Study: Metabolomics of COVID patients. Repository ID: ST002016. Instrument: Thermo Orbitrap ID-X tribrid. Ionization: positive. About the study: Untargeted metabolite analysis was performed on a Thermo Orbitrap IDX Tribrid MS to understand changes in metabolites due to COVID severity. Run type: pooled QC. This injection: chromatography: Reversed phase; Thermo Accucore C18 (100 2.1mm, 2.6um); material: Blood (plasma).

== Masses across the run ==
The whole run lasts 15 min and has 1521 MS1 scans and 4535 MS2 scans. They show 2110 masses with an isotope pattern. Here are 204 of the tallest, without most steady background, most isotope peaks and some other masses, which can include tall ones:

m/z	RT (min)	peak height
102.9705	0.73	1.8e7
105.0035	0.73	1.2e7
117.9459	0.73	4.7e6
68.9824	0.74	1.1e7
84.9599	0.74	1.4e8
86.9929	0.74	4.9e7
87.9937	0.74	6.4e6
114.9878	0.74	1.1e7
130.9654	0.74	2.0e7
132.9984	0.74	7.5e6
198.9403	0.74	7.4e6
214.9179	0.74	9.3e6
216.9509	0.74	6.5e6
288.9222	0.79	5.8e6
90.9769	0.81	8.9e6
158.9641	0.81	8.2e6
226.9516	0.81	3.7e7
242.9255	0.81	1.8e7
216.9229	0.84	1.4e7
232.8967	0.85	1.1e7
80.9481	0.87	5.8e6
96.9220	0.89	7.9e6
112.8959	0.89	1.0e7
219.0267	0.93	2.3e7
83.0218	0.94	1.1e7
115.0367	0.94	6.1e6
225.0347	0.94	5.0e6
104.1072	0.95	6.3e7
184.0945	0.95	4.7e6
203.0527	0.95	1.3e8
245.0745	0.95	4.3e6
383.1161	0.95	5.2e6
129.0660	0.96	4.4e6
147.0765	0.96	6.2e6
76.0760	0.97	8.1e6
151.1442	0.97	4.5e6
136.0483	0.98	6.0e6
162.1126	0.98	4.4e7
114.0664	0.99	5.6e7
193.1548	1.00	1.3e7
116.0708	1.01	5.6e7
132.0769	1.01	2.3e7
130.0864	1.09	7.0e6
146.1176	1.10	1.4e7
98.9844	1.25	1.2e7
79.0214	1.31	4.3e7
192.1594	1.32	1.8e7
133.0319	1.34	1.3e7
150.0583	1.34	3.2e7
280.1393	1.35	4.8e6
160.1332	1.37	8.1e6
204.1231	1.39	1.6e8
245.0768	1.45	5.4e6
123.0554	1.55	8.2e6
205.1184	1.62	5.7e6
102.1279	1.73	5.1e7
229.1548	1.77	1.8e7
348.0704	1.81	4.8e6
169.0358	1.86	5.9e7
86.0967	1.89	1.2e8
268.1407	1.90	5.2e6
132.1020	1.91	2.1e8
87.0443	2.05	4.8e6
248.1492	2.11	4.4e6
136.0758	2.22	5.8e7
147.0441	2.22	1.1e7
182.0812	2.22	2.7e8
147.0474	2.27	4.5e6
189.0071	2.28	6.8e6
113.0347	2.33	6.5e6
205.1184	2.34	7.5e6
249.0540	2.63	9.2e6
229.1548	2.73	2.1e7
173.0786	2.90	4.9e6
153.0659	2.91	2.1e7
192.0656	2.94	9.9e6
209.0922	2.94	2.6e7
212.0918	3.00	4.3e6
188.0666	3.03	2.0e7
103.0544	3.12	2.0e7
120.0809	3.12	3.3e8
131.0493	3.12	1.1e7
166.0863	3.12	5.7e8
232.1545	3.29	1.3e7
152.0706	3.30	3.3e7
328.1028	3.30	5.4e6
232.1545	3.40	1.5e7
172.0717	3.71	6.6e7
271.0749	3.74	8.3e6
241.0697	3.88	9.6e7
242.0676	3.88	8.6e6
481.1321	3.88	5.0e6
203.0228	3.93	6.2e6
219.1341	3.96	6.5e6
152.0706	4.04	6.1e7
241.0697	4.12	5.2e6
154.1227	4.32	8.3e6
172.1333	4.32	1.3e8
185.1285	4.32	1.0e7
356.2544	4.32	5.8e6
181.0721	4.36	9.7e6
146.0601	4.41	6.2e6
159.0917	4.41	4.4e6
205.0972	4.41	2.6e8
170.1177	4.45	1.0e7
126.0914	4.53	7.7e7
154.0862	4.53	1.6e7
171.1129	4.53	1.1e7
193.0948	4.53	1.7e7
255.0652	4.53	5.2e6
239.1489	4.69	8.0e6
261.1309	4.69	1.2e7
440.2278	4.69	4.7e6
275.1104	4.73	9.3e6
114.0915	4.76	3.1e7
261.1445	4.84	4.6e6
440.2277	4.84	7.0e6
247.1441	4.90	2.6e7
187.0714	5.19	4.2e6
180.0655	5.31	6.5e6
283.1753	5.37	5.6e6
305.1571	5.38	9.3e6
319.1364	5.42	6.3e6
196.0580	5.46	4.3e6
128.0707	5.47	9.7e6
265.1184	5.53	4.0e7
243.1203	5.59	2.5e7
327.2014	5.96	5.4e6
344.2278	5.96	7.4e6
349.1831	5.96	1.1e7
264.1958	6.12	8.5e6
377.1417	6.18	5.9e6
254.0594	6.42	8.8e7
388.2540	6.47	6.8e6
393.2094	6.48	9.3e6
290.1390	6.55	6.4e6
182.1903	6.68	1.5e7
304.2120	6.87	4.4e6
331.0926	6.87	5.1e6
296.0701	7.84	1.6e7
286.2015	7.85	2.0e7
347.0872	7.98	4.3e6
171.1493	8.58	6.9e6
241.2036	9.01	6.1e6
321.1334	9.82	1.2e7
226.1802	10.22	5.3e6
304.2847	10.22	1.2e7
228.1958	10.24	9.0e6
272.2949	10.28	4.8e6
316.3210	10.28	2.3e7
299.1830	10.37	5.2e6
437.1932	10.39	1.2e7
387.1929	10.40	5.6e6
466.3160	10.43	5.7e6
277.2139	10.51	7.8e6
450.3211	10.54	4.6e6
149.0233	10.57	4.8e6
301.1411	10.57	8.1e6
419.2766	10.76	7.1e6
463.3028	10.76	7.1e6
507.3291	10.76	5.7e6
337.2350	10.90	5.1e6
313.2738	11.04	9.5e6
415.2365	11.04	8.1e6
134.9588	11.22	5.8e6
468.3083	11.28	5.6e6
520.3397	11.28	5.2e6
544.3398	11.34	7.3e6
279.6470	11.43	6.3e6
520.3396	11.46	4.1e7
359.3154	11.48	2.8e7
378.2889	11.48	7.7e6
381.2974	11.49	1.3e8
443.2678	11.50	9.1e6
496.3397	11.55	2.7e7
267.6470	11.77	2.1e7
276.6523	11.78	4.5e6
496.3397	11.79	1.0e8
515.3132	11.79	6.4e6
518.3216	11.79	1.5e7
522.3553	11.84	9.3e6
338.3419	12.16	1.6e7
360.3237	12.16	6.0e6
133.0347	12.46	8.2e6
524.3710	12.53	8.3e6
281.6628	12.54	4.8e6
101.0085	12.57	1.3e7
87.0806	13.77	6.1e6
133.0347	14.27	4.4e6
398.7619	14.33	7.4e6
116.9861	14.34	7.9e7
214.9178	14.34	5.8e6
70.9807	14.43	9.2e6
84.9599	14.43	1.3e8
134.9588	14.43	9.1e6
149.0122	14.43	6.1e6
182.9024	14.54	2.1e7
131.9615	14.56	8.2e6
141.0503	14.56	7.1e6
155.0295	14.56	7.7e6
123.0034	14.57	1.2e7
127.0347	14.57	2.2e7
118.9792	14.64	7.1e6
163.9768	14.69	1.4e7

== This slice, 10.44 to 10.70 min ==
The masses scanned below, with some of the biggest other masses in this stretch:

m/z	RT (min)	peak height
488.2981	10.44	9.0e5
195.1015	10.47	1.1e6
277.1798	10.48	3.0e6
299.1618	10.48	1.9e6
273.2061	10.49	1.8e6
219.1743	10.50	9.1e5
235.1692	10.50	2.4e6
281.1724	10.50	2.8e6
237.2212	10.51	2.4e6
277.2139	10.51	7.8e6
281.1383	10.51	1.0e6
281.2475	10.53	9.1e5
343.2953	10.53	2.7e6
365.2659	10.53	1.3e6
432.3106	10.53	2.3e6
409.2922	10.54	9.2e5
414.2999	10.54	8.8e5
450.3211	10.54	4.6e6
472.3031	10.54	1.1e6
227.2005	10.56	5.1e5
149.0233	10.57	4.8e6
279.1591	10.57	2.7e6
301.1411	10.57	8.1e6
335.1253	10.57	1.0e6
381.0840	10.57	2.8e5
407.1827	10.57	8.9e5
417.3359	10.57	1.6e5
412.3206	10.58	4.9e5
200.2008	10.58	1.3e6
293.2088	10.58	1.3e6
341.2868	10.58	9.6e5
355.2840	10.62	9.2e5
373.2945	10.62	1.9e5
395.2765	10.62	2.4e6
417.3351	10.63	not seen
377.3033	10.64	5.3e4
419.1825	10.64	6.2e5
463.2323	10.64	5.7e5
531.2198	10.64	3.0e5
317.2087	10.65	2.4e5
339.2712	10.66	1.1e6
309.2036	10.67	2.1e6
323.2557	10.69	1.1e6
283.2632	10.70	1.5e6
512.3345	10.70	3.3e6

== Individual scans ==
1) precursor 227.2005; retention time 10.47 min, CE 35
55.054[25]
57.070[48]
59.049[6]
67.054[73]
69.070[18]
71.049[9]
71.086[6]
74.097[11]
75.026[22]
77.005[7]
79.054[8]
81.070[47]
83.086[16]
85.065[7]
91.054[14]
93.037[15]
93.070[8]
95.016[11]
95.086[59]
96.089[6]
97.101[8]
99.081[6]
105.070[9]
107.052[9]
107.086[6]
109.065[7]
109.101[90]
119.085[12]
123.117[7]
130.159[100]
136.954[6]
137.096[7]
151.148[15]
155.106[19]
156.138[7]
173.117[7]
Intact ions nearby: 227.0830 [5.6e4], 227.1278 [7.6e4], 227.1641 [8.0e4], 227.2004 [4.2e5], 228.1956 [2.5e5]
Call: Likely formula C14H26O2 ([M+H]+, ion C14H27O2+).
Peak assignments:
155.106: C9H15O2+ loss of C5H12
151.148: C11H19+ loss of C3H8O2
123.117: C9H15+
119.085: C9H11+
109.101: C8H13+
109.065: C7H9O+
107.086: C8H11+
105.070: C8H9+
99.081: C6H11O+
97.101: C7H13+
95.086: C7H11+
93.070: C7H9+
91.054: C7H7+
85.065: C5H9O+
83.086: C6H11+
81.070: C6H9+
79.054: C6H7+
71.086: C5H11+
71.049: C4H7O+
69.070: C5H9+
67.054: C5H7+
59.049: C3H7O+
57.070: C4H9+
55.054: C4H7+

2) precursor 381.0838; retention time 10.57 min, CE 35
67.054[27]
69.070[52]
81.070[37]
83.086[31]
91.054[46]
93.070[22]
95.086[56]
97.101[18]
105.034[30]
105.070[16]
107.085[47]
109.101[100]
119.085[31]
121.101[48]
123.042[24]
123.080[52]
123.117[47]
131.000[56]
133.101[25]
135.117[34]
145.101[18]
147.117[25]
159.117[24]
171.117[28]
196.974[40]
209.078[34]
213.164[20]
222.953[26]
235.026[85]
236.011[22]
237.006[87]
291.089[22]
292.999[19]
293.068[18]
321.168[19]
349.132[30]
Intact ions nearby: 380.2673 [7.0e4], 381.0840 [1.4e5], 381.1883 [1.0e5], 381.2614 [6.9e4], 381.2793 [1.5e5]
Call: Neutral losses: C6H10O4 to 235.026. By mass alone: 171.117 C13H15+, 159.117 C12H15+, 147.117 C11H15+, 145.101 C11H13+, 135.117 C10H15+, 133.101 C10H13+, 123.117 C9H15+, 123.080 C8H11O+, 121.101 C9H13+, 119.085 C9H11+, 109.101 C8H13+, 107.085 C8H11+, 105.070 C8H9+, 97.101 C7H13+, 95.086 C7H11+, 93.070 C7H9+, 91.054 C7H7+, 83.086 C6H11+, 81.070 C6H9+, 69.070 C5H9+, 67.054 C5H7+. Often a marker: 91.054 (benzyl or tropylium); isomers are possible. No confident formula. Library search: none. The spectrum may be mixed.

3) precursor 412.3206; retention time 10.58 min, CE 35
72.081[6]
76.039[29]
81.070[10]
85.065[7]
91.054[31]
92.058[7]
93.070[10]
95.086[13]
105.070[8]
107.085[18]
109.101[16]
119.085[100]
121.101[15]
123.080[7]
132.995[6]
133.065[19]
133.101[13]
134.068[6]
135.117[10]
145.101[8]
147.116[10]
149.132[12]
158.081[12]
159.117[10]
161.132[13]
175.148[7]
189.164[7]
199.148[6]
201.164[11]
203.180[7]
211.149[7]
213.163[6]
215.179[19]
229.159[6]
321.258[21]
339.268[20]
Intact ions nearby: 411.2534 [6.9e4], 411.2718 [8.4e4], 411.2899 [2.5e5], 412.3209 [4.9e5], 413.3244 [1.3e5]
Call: Ion formula probably C27H42NO2+.
Peak assignments:
339.268: C24H35O+ loss of C3H7NO
321.258: C24H33+ loss of C3H9NO2
229.159: C16H21O+
215.179: C16H23+
213.163: C16H21+
211.149: C16H19+
203.180: C15H23+
201.164: C15H21+
199.148: C15H19+
189.164: C14H21+
175.148: C13H19+
161.132: C12H17+
159.117: C12H15+
149.132: C11H17+
147.116: C11H15+
145.101: C11H13+
135.117: C10H15+
133.101: C10H13+
133.065: C9H9O+
123.080: C8H11O+
121.101: C9H13+
119.085: C9H11+
109.101: C8H13+
107.085: C8H11+
105.070: C8H9+
95.086: C7H11+
93.070: C7H9+
91.054: C7H7+
85.065: C5H9O+
81.070: C6H9+
76.039: C2H6NO2+
72.081: C4H10N+

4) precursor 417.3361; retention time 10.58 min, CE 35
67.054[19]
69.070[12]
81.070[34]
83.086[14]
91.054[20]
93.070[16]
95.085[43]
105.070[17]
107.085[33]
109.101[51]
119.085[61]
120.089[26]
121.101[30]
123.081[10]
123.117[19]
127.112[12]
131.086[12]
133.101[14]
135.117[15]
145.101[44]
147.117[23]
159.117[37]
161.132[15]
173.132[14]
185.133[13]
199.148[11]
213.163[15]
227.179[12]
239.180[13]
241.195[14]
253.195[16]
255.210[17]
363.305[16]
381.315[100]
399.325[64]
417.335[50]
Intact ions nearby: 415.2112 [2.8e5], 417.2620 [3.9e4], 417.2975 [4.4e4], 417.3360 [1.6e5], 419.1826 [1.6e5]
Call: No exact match. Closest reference: a known compound, CC(C)CCCC(C)C1CCC2C3CC4OC45CC(O)CCC5(C)C3CCC12C ([M+H]+ 403.3571), shifted by +13.9793 (+O -H2). So [M+H]+ of C27H44O3. The link is tentative.
Peak assignments:
417.335: precursor
399.325: C27H43O2+ loss of H2O
381.315: C27H41O+ loss of 2 H2O
255.210: C19H27+
241.195: C18H25+
227.179: C17H23+
213.163: C16H21+
199.148: C15H19+
185.133: C14H17+
173.132: C13H17+
161.132: C12H17+
159.117: C12H15+
147.117: C11H15+
145.101: C11H13+
135.117: C10H15+
133.101: C10H13+
131.086: C10H11+
123.117: C9H15+
123.081: C8H11O+
121.101: C9H13+
119.085: C9H11+
109.101: C8H13+
107.085: C8H11+
105.070: C8H9+
95.085: C7H11+
93.070: C7H9+
91.054: C7H7+
83.086: C6H11+
81.070: C6H9+
69.070: C5H9+
67.054: C5H7+

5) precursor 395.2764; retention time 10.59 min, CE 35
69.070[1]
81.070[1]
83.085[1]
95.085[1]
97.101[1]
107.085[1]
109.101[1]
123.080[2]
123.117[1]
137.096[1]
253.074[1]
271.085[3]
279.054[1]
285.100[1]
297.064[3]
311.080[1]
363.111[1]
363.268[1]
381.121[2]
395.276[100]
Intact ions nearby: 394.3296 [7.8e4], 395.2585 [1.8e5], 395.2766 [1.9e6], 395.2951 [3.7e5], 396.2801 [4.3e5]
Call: Composition C21H40NaO5+; not identified further. This ion alone may not settle the call.

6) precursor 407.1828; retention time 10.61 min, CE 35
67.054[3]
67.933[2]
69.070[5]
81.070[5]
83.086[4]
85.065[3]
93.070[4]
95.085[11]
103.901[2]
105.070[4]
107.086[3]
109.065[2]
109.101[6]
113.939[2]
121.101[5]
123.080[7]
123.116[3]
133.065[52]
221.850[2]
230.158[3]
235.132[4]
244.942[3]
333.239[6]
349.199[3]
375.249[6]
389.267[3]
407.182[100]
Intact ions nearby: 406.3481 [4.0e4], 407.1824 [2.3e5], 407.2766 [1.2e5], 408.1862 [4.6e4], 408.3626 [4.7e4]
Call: Ranked ion formulas (unconfirmed): C18H32O8P+, score 0.63; C23H28NaO5+, score 0.11. If right, neutral C18H31O8P, [M+H]+. Under C18H32O8P+: assigned ions: 235.132 C14H19O3+, 133.065 C9H9O+, 123.116 C9H15+, 123.080 C8H11O+, 121.101 C9H13+, 109.101 C8H13+, 109.065 C7H9O+, 107.086 C8H11+, 105.070 C8H9+, 95.085 C7H11+, 93.070 C7H9+, 85.065 C5H9O+, 83.086 C6H11+, 81.070 C6H9+, 69.070 C5H9+, 67.054 C5H7+. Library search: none.

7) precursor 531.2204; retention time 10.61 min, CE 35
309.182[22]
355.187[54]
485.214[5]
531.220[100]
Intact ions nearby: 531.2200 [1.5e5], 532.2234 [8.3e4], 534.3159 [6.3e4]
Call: Likely formula C26H36O10 ([M+Na]+, ion C26H36NaO10+).
Peak assignments:
531.220: precursor
485.214: C25H34NaO8+ loss of CH2O2
355.187: C20H28NaO4+
309.182: C19H26NaO2+

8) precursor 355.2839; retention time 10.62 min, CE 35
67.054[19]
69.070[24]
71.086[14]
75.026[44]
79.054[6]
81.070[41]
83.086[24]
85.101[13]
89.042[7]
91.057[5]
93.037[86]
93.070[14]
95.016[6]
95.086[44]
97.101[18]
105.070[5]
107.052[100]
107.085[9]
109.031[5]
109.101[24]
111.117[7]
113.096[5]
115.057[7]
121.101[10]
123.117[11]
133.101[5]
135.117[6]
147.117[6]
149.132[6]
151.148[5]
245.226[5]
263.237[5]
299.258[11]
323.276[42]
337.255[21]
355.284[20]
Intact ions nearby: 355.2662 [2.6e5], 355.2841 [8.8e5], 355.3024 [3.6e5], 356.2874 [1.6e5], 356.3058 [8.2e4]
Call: Ion formula probably C21H39O4+. Some main peaks are unassigned, so the spectrum may be mixed.

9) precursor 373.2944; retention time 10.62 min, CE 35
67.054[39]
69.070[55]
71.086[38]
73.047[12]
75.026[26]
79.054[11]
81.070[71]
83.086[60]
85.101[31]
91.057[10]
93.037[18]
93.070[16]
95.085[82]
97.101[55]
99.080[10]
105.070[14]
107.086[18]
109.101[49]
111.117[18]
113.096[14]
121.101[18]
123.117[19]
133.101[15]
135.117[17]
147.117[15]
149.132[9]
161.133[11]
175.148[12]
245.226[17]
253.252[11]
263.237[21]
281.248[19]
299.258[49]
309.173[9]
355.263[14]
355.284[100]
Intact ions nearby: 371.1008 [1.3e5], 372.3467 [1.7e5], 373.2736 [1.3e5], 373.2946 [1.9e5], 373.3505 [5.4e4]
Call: Probably MG 18:1;O, C21H40O5, as [M+H]+.
Peak assignments:
355.284: C21H39O4+ loss of H2O
299.258: C18H35O3+ loss of C3H6O2
281.248: C18H33O2+ loss of C3H8O3
263.237: C18H31O+
253.252: C17H33O+
245.226: C18H29+
175.148: C13H19+
161.133: C12H17+
149.132: C11H17+
147.117: C11H15+
135.117: C10H15+
133.101: C10H13+
123.117: C9H15+
121.101: C9H13+
113.096: C7H13O+
111.117: C8H15+
109.101: C8H13+
107.086: C8H11+
105.070: C8H9+
99.080: C6H11O+
97.101: C7H13+
95.085: C7H11+
93.070: C7H9+
85.101: C6H13+
83.086: C6H11+
81.070: C6H9+
79.054: C6H7+
71.086: C5H11+
69.070: C5H9+
67.054: C5H7+

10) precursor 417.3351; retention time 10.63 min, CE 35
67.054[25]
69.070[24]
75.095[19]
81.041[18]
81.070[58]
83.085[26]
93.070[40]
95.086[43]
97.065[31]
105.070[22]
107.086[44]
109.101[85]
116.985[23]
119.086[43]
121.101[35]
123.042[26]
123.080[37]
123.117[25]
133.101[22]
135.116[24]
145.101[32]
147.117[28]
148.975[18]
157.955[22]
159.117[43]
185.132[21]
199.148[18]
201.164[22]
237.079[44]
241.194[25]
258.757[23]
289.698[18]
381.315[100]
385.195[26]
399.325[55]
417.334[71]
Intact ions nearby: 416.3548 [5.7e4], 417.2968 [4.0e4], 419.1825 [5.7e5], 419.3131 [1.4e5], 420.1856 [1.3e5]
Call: Likely formula C27H48O5 ([M+H-2H2O]+, ion C27H45O3+). Likely class: Steroids and steroid derivatives. This scan alone may not settle the call.
Ranked candidates for C27H48O5 [M+H-2H2O]+:
CC(CO)CC(O)CC(C)C1CCC2C3C(O)CC4CC(O)CCC4(C)C3CC(O)C12C 0.05
Latimerol, CC(CCCC(CO)CO)C1CCC2C3C(O)CC4CC(O)CCC4(C)C3CC(O)C12C 0.04
5beta-Bufol, CC(CCCC(C)(O)CO)C1CCC2C3C(O)CC4CC(O)CCC4(C)C3CC(O)C12C 0.03
none of these 0.88
Peak assignments:
417.334: precursor
381.315: C27H41O+ loss of 2 H2O
241.194: C18H25+
201.164: C15H21+
199.148: C15H19+
185.132: C14H17+
159.117: C12H15+
147.117: C11H15+
145.101: C11H13+
135.116: C10H15+
133.101: C10H13+
123.117: C9H15+
123.080: C8H11O+
121.101: C9H13+
119.086: C9H11+
109.101: C8H13+
107.086: C8H11+
105.070: C8H9+
97.065: C6H9O+
95.086: C7H11+
93.070: C7H9+
83.085: C6H11+
81.070: C6H9+
69.070: C5H9+
67.054: C5H7+

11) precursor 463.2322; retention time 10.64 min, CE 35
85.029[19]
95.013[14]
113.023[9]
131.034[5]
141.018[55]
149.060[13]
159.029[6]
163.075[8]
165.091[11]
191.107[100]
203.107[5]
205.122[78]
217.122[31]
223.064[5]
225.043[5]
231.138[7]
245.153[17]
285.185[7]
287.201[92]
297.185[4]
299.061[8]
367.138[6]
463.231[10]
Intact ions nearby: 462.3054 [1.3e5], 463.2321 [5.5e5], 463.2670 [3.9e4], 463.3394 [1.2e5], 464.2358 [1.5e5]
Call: Composition C25H35O8+; not identified further.
Peak assignments:
463.231: precursor
367.138: C18H23O8+ loss of C7H12
297.185: C20H25O2+
287.201: C19H27O2+
285.185: C19H25O2+
245.153: C16H21O2+
231.138: C15H19O2+
217.122: C14H17O2+
205.122: C13H17O2+
203.107: C13H15O2+
191.107: C12H15O2+
165.091: C10H13O2+
163.075: C10H11O2+
159.029: C6H7O5+
149.060: C9H9O2+
141.018: C6H5O4+
131.034: C5H7O4+
113.023: C5H5O3+
95.013: C5H3O2+
85.029: C4H5O2+

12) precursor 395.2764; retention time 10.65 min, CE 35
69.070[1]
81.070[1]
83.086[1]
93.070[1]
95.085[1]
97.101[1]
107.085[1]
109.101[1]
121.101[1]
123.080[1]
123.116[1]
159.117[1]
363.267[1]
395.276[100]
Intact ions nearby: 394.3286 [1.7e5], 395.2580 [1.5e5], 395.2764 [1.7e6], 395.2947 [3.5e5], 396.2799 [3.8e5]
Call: Appears at about the same time as scan 9, and together they fit one molecule, C21H40O5, as [M+H]+ there and [M+Na]+ here. Probably MG 18:1;O, C21H40O5, as [M+Na]+. This ion alone may not settle the call.
Peak assignments:
395.276: precursor
159.117: C12H15+
123.116: C9H15+
123.080: C8H11O+
121.101: C9H13+
109.101: C8H13+
107.085: C8H11+
97.101: C7H13+
95.085: C7H11+
93.070: C7H9+
83.086: C6H11+
81.070: C6H9+
69.070: C5H9+

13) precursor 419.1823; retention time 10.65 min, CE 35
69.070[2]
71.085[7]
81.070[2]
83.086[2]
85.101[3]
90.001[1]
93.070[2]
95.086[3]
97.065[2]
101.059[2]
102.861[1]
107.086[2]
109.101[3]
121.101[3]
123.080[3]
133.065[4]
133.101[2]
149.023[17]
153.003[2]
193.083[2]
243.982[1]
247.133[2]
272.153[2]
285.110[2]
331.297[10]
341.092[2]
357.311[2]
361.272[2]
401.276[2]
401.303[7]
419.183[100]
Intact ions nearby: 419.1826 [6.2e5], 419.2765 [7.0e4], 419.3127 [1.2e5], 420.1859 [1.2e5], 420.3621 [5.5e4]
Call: Ion formula probably C24H28NaO5+. This ion alone may not settle the call.
Peak assignments:
419.183: precursor
285.110: C15H18NaO4+
247.133: C15H19O3+
193.083: C9H14NaO3+
149.023: C8H5O3+
133.101: C10H13+
133.065: C9H9O+
123.080: C8H11O+
121.101: C9H13+
109.101: C8H13+
107.086: C8H11+
101.059: C5H9O2+
97.065: C6H9O+
95.086: C7H11+
93.070: C7H9+
85.101: C6H13+
83.086: C6H11+
81.070: C6H9+
71.085: C5H11+
69.070: C5H9+

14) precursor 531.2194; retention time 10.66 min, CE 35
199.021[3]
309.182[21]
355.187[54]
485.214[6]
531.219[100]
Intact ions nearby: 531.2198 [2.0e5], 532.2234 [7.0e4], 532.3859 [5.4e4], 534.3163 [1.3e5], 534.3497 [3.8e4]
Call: Likely formula C26H36O10 ([M+Na]+, ion C26H36NaO10+).
Peak assignments:
531.219: precursor
485.214: C25H34NaO8+ loss of CH2O2
355.187: C20H28NaO4+
309.182: C19H26NaO2+
199.021: C6H8NaO6+

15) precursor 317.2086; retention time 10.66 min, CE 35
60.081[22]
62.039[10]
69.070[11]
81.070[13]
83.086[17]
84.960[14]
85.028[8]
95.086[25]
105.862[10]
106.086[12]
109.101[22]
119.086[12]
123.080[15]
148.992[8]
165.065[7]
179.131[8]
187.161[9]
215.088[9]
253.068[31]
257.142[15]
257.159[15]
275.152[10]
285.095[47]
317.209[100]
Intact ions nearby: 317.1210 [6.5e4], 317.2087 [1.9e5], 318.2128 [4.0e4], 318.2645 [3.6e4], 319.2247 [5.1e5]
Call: By mass alone: 123.080 C8H11O+, 119.086 C9H11+, 109.101 C8H13+, 106.086 C4H12NO2+, 95.086 C7H11+, 85.028 C4H5O2+, 83.086 C6H11+, 81.070 C6H9+, 69.070 C5H9+, 60.081 C3H10N+. Often a marker: 85.028 (the acylcarnitine marker); isomers are possible. No confident formula. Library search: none.

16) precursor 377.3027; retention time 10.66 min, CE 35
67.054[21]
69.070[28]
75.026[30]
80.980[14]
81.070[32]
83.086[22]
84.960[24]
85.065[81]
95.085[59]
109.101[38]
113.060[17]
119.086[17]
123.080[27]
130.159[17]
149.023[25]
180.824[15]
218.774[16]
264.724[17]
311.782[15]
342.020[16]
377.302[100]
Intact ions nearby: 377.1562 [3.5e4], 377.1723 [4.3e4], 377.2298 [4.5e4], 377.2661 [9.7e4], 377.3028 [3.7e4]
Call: By mass alone: 130.159 C8H20N+, 123.080 C8H11O+, 119.086 C9H11+, 113.060 C6H9O2+, 109.101 C8H13+, 95.085 C7H11+, 85.065 C5H9O+, 83.086 C6H11+, 81.070 C6H9+, 69.070 C5H9+, 67.054 C5H7+. No confident formula. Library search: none. The spectrum may be mixed.

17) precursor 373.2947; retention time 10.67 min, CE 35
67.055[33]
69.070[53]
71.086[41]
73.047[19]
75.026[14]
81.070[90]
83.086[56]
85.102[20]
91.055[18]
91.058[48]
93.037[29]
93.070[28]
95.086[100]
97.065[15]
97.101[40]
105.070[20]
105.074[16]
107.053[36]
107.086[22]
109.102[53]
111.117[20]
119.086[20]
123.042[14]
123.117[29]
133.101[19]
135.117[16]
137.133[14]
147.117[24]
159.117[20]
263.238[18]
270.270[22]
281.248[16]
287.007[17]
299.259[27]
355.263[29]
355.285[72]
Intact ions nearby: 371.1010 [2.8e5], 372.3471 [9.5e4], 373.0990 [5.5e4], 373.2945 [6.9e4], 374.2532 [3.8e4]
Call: Probably MG 18:1;O, C21H40O5, as [M+H]+.
Peak assignments:
355.285: C21H39O4+ loss of H2O
299.259: C18H35O3+ loss of C3H6O2
281.248: C18H33O2+ loss of C3H8O3
263.238: C18H31O+
159.117: C12H15+
147.117: C11H15+
137.133: C10H17+
135.117: C10H15+
133.101: C10H13+
123.117: C9H15+
119.086: C9H11+
111.117: C8H15+
109.102: C8H13+
107.086: C8H11+
105.070: C8H9+
97.101: C7H13+
97.065: C6H9O+
95.086: C7H11+
93.070: C7H9+
91.055: C7H7+
85.102: C6H13+
83.086: C6H11+
81.070: C6H9+
71.086: C5H11+
69.070: C5H9+
67.055: C5H7+

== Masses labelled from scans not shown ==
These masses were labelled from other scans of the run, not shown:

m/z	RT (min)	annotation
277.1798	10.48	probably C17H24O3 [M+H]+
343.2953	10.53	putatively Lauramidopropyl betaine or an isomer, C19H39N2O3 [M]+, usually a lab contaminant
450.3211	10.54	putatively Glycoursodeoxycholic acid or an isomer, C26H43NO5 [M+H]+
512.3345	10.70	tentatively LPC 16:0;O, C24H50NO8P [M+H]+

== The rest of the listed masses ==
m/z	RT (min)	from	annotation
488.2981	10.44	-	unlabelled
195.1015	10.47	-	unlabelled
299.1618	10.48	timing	probably [M+Na]+ of the molecule that gives 277.1798 (C17H24O3)
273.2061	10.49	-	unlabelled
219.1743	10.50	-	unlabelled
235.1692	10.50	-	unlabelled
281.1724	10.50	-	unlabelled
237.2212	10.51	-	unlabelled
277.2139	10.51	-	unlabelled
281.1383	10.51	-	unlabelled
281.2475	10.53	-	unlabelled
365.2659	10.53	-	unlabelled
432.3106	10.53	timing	probably [M+H-H2O]+ of the molecule that gives 450.3211 (putatively Glycoursodeoxycholic acid or an isomer)
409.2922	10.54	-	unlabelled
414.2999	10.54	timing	probably [M+H-2H2O]+ of the molecule that gives 450.3211 (putatively Glycoursodeoxycholic acid or an isomer)
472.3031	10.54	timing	probably [M+Na]+ of the molecule that gives 450.3211 (putatively Glycoursodeoxycholic acid or an isomer)
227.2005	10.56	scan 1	probably C14H26O2 [M+H]+
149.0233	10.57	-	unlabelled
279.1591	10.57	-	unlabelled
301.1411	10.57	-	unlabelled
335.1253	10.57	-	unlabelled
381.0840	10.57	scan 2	unlabelled
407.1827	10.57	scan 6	unlabelled
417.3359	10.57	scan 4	probably C27H44O3 [M+H]+
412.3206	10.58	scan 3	tentatively C27H42NO2+
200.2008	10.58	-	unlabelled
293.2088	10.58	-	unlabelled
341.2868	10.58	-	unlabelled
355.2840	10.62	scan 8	tentatively C21H39O4+ (the spectrum may be mixed)
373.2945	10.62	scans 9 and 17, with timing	probably [M+H]+ of the molecule that gives 395.2765 (likely MG 18:1;O)
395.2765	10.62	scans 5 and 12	likely MG 18:1;O, C21H40O5 [M+Na]+
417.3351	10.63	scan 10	probably C27H48O5 [M+H-2H2O]+ (not in the survey scan, so doubtful)
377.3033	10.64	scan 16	unlabelled
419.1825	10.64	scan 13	tentatively C24H28NaO5+
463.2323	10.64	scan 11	C25H35O8+
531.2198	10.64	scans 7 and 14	probably C26H36O10 [M+Na]+
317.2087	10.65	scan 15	unlabelled
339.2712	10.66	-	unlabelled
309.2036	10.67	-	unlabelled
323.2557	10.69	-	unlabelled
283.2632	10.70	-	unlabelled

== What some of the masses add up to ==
- At 10.48 min, 2 masses probably come from one molecule, C17H24O3: 277.1798 [M+H]+ and 299.1618 [M+Na]+.
- At 10.54 min, 4 masses probably come from one molecule, putatively Glycoursodeoxycholic acid or an isomer (C26H43NO5): 450.3211 [M+H]+, 472.3031 [M+Na]+, 432.3106 [M+H-H2O]+ and 414.2999 [M+H-2H2O]+.
- At 10.62 min, 2 masses probably come from one molecule, likely MG 18:1;O (C21H40O5): 395.2765 [M+Na]+ and 373.2945 [M+H]+.